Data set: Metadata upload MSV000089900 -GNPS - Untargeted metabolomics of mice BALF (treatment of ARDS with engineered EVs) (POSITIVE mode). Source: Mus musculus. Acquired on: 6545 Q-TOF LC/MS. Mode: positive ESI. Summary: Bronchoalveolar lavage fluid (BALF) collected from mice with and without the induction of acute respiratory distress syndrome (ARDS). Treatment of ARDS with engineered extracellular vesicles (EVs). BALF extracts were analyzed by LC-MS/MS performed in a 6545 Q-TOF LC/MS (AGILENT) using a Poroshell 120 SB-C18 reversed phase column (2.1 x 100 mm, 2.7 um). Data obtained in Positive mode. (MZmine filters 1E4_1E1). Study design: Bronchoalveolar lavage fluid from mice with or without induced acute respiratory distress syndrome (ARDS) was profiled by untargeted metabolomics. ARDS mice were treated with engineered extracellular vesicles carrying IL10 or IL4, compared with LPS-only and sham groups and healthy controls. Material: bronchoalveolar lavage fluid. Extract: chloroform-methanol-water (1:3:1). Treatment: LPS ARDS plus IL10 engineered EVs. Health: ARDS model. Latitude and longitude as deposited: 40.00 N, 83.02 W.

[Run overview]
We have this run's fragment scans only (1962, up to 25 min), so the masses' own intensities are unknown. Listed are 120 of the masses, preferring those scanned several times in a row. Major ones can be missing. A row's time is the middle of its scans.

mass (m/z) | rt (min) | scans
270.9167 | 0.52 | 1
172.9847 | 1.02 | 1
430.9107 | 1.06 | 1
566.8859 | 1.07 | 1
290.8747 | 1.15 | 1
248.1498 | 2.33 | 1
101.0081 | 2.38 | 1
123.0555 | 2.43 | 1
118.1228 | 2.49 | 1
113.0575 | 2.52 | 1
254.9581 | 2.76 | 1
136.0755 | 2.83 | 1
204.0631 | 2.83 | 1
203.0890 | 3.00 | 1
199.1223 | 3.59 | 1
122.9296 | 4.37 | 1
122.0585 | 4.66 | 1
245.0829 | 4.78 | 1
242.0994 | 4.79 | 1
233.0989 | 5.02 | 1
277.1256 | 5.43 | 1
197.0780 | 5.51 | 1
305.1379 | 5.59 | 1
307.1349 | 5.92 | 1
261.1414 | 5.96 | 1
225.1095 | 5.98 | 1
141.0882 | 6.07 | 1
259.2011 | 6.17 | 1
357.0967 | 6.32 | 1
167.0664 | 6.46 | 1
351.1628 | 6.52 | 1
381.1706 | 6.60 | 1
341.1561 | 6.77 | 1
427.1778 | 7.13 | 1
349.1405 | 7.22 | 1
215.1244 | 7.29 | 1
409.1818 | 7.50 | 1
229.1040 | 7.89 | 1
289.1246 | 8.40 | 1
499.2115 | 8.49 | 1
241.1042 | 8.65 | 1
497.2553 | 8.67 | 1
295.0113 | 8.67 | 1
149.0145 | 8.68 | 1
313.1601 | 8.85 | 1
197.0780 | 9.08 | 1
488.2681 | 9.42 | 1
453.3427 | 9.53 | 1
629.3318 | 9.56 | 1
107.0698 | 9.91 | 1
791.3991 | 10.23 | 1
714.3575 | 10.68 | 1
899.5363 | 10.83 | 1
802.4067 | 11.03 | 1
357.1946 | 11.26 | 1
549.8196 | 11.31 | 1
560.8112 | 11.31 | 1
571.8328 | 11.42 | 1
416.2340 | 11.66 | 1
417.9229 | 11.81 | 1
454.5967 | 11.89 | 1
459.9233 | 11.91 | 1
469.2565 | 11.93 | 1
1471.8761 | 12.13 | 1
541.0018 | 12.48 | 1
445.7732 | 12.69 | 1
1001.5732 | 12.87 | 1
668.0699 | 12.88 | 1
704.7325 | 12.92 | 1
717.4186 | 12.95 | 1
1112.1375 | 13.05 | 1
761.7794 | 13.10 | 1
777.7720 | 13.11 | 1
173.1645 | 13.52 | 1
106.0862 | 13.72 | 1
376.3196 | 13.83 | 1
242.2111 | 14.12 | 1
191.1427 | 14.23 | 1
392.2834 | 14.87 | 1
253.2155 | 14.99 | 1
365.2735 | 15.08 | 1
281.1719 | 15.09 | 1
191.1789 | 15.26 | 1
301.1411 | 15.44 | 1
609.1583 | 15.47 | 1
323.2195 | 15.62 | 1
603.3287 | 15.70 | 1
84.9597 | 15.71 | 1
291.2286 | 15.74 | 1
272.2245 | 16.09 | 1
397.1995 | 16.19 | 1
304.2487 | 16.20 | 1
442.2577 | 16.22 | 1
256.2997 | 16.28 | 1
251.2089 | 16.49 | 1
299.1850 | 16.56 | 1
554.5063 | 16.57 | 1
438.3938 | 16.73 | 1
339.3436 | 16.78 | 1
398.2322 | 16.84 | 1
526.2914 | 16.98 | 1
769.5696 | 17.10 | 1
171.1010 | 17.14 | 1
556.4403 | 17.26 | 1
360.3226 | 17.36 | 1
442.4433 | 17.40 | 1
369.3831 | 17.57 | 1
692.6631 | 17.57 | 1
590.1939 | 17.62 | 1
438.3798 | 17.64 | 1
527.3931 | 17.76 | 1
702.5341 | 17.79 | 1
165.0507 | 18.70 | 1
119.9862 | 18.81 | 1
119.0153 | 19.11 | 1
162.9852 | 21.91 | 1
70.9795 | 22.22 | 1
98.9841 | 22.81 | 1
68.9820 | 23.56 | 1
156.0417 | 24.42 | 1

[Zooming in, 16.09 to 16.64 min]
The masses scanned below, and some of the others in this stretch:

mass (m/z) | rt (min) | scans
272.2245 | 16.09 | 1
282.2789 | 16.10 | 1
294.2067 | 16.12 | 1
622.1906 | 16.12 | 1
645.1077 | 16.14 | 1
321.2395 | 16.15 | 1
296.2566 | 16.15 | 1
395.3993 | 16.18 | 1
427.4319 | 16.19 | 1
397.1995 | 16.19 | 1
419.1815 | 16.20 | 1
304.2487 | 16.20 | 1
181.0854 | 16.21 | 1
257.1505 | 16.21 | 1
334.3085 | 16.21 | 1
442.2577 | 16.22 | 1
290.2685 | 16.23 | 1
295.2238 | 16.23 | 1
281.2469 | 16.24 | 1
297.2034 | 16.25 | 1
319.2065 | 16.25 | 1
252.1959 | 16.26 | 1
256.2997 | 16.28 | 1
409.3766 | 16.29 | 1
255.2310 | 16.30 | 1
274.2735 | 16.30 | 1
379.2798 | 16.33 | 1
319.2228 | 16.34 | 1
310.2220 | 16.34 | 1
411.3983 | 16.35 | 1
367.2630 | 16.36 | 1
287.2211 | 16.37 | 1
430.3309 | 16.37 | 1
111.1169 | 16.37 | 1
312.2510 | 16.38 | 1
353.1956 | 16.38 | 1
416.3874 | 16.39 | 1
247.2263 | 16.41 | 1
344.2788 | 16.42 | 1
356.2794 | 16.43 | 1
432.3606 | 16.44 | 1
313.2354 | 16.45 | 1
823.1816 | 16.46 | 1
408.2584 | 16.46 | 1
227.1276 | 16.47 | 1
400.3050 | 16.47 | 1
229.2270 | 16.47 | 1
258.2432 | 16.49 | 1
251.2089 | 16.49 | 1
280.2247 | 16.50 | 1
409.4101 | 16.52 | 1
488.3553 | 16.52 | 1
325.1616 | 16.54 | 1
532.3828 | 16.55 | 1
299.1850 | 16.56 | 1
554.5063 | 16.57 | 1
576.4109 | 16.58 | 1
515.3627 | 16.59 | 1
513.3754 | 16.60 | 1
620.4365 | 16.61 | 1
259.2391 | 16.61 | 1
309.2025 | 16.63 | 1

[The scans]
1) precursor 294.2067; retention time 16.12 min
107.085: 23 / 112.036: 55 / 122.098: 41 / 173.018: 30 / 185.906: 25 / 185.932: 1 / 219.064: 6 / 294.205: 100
Tentative composition C17H28NO3+. This scan alone may not settle the call.

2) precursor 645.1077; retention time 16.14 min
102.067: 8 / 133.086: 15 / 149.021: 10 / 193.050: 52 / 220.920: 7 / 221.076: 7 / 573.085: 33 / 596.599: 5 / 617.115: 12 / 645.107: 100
Precursor loses CO to 617.115. No confident formula. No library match.

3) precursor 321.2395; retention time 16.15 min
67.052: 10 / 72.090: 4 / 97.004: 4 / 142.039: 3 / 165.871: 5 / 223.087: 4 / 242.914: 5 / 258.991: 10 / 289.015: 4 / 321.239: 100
The ion is C18H34NaO3+. This ion alone may not settle the call.

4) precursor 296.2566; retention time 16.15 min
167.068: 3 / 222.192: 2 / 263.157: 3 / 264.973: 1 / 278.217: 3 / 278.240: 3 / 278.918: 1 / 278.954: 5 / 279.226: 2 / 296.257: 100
Tentative composition C16H35NNaO2+. This ion alone may not settle the call.

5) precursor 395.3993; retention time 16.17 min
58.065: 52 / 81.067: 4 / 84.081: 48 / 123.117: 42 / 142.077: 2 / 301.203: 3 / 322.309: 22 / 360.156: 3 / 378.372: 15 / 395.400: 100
Tentatively N-(2,2,6,6-tetramethylpiperidin-4-yl)hexadecanamide, CCCCCCCCCCCCCCCC(=O)NC1CC(C)(C)NC(C)(C)C1 or a related isomer (C25H50N2O, [M+H]+). (p = 0.69).
Annotated peaks: 395.400 = precursor; 378.372 = C25H48NO+; 322.309 = C21H40NO+; 123.117 = C9H15+; 84.081 = C5H10N+; 58.065 = C3H8N+

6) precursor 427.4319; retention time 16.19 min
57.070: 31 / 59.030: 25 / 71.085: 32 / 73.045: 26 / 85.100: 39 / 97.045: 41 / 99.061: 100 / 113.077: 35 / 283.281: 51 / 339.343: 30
No confident formula. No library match.

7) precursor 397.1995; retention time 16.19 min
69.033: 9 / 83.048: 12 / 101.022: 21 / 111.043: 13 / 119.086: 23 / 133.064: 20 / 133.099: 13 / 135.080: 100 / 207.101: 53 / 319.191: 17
Tentative composition C24H29O5+. This scan alone may not settle the call. (p = 0.72).
Annotated peaks: 207.101 = C12H15O3+; 135.080 = C9H11O+; 133.099 = C10H13+; 133.064 = C9H9O+; 119.086 = C9H11+; 111.043 = C6H7O2+; 101.022 = C4H5O3+; 83.048 = C5H7O+; 69.033 = C4H5O+

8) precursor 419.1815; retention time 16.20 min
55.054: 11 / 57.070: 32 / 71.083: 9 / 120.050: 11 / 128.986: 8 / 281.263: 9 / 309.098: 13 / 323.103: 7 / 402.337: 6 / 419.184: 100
Tentative composition C24H28NaO5+. This ion alone may not settle the call.

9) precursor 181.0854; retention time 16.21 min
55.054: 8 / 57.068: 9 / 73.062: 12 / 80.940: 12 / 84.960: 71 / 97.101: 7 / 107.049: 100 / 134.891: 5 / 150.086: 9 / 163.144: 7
Likely formula C10H12O3 ([M+H]+, ion C10H13O3+). (p = 0.73).
Annotated peaks: 107.049 = C7H7O+; 97.101 = C7H13+; 57.068 = C4H9+; 55.054 = C4H7+

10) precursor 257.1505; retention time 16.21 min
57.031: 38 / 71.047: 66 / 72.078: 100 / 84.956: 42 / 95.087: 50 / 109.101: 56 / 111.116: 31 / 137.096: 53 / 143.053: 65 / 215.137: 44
No confident formula. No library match.

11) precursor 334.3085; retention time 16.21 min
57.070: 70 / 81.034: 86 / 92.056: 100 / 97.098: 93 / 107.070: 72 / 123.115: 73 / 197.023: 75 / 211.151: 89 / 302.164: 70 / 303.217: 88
No confident formula. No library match.

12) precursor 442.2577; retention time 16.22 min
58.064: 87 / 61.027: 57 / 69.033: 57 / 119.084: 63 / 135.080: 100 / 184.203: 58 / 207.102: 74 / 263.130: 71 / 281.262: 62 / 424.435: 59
No confident formula. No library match.

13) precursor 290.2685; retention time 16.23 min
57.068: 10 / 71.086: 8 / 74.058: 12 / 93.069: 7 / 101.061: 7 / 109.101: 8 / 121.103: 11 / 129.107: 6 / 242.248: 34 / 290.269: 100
Tentative composition C16H36NO3+. (p = 0.68).
Annotated peaks: 290.269 = precursor; 242.248 = C15H32NO+; 109.101 = C8H13+; 93.069 = C7H9+; 74.058 = C3H8NO+; 71.086 = C5H11+; 57.068 = C4H9+
Candidates for C16H32O3 [M+NH4]+, with the chance of each: 0.10 hydroxyhexadecanoate, CCCCCCCCCCCCCCC(O)C(=O)O; 0.06 Hexadecanoic acid, 8-hydroxy-, (S)-, CCCCCCCCC(O)CCCCCCC(=O)O; 0.04 7-hydroxyhexadecanoic acid, CCCCCCCCCC(O)CCCCCC(=O)O; 0.04 9-hydroxyhexadecanoic acid, CCCCCCCC(O)CCCCCCCC(=O)O; 0.76 something else

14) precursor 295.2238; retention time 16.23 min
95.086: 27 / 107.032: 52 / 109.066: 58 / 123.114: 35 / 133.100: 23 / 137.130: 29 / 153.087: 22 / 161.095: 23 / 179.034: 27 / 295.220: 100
No confident formula. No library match.

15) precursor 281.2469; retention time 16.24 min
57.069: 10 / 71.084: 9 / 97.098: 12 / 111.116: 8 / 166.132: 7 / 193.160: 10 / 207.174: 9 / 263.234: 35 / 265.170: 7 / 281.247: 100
Likely formula C18H32O2 ([M+H]+, ion C18H33O2+). (p = 0.77).
Annotated peaks: 281.247 = precursor; 263.234 = C18H31O+; 207.174 = C14H23O+; 111.116 = C8H15+; 71.084 = C5H11+; 57.069 = C4H9+

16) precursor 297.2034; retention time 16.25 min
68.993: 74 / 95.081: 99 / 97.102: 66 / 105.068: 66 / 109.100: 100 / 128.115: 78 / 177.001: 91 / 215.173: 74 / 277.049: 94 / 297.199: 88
No confident formula. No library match.

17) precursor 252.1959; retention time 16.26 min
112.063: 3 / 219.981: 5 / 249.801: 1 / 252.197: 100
Tentative composition C15H26NO2+.

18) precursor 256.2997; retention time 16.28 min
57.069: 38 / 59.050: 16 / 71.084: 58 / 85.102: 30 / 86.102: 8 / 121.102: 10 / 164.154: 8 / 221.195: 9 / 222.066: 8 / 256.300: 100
The ion is C17H38N+. (p = 0.98). Likely class: Organonitrogen compounds.
Annotated peaks: 256.300 = precursor; 85.102 = C6H13+; 71.084 = C5H11+; 57.069 = C4H9+

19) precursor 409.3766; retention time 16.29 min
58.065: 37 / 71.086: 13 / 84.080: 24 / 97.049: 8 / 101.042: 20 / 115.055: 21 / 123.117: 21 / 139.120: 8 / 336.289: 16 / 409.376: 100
Formula candidates: C25H49N2O2+, score 0.25. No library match.

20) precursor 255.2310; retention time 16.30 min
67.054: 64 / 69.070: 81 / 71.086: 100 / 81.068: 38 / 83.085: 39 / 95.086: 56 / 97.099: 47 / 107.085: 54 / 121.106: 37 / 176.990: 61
The ion is C16H31O2+. (p = 0.99).
Annotated peaks: 107.085 = C8H11+; 97.099 = C7H13+; 95.086 = C7H11+; 83.085 = C6H11+; 71.086 = C5H11+; 69.070 = C5H9+; 67.054 = C5H7+

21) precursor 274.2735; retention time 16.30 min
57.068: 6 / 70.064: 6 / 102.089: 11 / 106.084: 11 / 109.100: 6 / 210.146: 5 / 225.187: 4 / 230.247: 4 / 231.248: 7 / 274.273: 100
The ion is C16H36NO2+.

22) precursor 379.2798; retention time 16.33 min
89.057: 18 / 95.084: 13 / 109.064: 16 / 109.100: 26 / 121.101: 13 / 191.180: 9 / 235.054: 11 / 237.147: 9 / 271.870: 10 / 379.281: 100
Tentative composition C21H40NaO4+. This ion alone may not settle the call.

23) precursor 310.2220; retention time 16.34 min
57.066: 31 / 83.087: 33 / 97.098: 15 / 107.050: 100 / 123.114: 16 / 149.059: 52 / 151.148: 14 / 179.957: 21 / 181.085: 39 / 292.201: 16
No confident formula. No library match.

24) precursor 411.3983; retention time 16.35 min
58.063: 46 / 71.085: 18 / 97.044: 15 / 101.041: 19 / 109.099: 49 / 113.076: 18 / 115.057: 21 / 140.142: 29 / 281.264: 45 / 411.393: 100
No confident formula. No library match.

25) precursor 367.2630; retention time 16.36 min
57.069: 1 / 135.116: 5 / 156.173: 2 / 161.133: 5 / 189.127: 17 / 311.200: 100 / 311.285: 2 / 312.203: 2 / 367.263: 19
Tentative composition C25H35O2+. (p = 0.79).
Annotated peaks: 367.263 = precursor; 311.200 = C21H27O2+; 189.127 = C13H17O+; 161.133 = C12H17+; 135.116 = C10H15+

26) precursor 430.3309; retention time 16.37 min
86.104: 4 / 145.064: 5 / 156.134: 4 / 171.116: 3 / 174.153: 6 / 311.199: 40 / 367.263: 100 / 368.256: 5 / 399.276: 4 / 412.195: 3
Tentative composition C27H44NO3+. (p = 0.82).
Annotated peaks: 368.256 = C24H34NO2+; 367.263 = C25H35O2+; 145.064 = C10H9O+

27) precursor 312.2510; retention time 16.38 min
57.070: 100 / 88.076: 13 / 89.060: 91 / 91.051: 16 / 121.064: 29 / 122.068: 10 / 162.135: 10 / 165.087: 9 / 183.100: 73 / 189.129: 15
Likely formula C18H30O3 ([M+NH4]+, ion C18H34NO3+). (p = 0.94).
Annotated peaks: 183.100 = C10H15O3+; 121.064 = C8H9O+; 57.070 = C4H9+
Candidates for C18H30O3 [M+NH4]+, with the chance of each: 0.52 NP-40, CC(C)(C)CC(C)(C)c1ccc(OCCOCCO)cc1; 0.04 2-[2-[2-(2,4,4-trimethylpentan-2-yl)phenoxy]ethoxy]ethanol, CC(C)(C)CC(C)(C)c1ccccc1OCCOCCO; 0.44 something else

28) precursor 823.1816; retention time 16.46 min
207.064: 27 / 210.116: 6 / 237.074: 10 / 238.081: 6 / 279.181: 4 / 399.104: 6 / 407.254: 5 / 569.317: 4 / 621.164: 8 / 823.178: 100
No confident formula. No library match.

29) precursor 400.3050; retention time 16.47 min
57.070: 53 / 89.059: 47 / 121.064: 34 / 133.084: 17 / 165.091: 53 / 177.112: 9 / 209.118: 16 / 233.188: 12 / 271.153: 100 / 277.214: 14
The ion is C22H42NO5+. (p = 1.00). Likely class: Benzene and substituted derivatives.
Annotated peaks: 271.153 = C14H23O5+; 209.118 = C12H17O3+; 165.091 = C10H13O2+; 121.064 = C8H9O+; 57.070 = C4H9+

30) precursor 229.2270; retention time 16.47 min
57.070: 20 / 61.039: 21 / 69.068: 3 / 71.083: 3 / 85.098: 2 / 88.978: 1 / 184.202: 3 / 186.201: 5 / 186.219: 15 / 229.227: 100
Tentatively dodecylurea, CCCCCCCCCCCCNC(N)=O or a related isomer (C13H28N2O, [M+H]+). This scan alone may not settle the call. (p = 0.68).
Annotated peaks: 229.227 = precursor; 57.070 = C4H9+

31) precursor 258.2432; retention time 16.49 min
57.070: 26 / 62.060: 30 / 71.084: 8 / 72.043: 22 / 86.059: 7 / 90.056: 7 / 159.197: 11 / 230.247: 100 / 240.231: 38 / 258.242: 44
Likely formula C15H31NO2 ([M+H]+, ion C15H32NO2+). (p = 0.90).
Annotated peaks: 258.242 = precursor; 240.231 = C15H30NO+; 230.247 = C14H32NO+; 86.059 = C4H8NO+; 72.043 = C3H6NO+; 71.084 = C5H11+; 62.060 = C2H8NO+; 57.070 = C4H9+
Candidates for C15H31NO2 [M+H]+, with the chance of each: 0.20 CCCCCCCCCCCCN(C=O)CCO (in silico); 0.80 something else

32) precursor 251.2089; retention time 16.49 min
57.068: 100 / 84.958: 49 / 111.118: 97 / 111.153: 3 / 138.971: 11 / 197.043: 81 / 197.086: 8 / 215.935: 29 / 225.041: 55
Appears at about the same time as scan 30, and the two masses fit one molecule, C13H28N2O, as [M+H]+ there and [M+Na]+ here. So this ion is probably C13H28N2NaO+.

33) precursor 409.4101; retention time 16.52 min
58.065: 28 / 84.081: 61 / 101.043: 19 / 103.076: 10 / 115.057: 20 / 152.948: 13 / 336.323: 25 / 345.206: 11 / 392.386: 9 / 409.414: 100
No confident formula. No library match.

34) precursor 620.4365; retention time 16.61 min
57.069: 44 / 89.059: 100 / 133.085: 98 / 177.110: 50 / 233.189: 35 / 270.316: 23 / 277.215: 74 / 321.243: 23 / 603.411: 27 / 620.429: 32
The ion is C32H62NO10+. (p = 0.99).
Annotated peaks: 620.429 = precursor; 603.411 = C32H59O10+; 321.243 = C20H33O3+; 277.215 = C18H29O2+; 270.316 = C18H40N+; 233.189 = C16H25O+; 177.110 = C8H17O4+; 133.085 = C6H13O3+; 89.059 = C4H9O2+; 57.069 = C4H9+

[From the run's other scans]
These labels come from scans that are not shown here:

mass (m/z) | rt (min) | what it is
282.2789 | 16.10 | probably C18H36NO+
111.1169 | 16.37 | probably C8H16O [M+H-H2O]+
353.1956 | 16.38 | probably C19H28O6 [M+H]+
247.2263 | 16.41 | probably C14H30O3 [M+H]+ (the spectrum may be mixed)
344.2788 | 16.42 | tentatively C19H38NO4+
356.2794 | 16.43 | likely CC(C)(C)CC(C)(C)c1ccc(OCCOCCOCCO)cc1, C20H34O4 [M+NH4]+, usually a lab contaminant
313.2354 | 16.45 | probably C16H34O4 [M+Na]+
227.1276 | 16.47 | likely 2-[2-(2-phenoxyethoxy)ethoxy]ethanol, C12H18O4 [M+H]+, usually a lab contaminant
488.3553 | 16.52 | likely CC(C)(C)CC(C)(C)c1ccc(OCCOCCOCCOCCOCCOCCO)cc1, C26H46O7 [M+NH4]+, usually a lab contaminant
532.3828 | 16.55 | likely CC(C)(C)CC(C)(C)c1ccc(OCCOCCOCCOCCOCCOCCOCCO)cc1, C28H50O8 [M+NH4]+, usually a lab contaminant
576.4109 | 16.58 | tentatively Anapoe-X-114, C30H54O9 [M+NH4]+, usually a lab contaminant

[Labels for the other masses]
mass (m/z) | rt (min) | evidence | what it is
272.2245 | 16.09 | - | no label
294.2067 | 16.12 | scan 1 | tentatively C17H28NO3+
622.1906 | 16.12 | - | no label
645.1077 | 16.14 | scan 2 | no label
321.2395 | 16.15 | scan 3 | probably C18H34NaO3+
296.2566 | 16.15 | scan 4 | tentatively C16H35NNaO2+
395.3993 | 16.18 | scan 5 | tentatively N-(2,2,6,6-tetramethylpiperidin-4-yl)hexadecanamide or an isomer, C25H50N2O [M+H]+, usually a lab contaminant
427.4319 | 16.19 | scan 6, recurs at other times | no label (perhaps background, or a peak's tail)
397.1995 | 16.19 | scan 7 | tentatively C24H29O5+
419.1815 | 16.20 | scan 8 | tentatively C24H28NaO5+
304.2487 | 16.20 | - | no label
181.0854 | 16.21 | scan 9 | probably C10H12O3 [M+H]+
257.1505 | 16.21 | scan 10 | no label
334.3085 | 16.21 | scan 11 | no label
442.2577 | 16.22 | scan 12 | no label
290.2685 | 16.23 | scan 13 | tentatively C16H36NO3+
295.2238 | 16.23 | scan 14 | no label
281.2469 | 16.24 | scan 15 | probably C18H32O2 [M+H]+
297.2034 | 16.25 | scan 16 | no label
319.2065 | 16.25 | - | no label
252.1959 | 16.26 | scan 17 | tentatively C15H26NO2+
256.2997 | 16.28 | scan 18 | C17H38N+
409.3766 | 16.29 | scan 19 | no label
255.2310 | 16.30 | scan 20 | C16H31O2+
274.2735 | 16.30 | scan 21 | probably C16H36NO2+
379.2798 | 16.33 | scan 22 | tentatively C21H40NaO4+
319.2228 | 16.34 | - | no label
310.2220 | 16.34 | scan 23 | no label
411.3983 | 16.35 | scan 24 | no label
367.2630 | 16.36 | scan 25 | tentatively C25H35O2+
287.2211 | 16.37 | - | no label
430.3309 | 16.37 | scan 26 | tentatively C27H44NO3+
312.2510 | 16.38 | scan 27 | probably C18H30O3 [M+NH4]+
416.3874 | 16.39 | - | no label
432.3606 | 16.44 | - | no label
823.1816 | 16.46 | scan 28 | no label
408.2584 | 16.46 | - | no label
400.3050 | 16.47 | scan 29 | C22H42NO5+
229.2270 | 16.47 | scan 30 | tentatively dodecylurea or an isomer, C13H28N2O [M+H]+, usually a lab contaminant
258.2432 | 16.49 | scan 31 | probably C15H31NO2 [M+H]+
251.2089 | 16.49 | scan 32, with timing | probably [M+Na]+ of the molecule that gives 229.2270 (tentatively dodecylurea or an isomer), usually a lab contaminant
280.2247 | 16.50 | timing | probably [M+Na]+ of the molecule that gives 258.2432 (C15H31NO2)
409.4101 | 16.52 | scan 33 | no label
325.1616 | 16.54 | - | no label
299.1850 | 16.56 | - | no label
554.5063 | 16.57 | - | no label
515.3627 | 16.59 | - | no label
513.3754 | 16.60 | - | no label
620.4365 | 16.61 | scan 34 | C32H62NO10+
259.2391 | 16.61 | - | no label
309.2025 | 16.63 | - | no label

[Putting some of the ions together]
- At 16.47 min, 2 masses probably come from one molecule, tentatively dodecylurea or an isomer (C13H28N2O), usually a lab contaminant: 229.2270 [M+H]+ and 251.2089 [M+Na]+.
- At 16.49 min, 2 masses probably come from one molecule, C15H31NO2: 258.2432 [M+H]+ and 280.2247 [M+Na]+.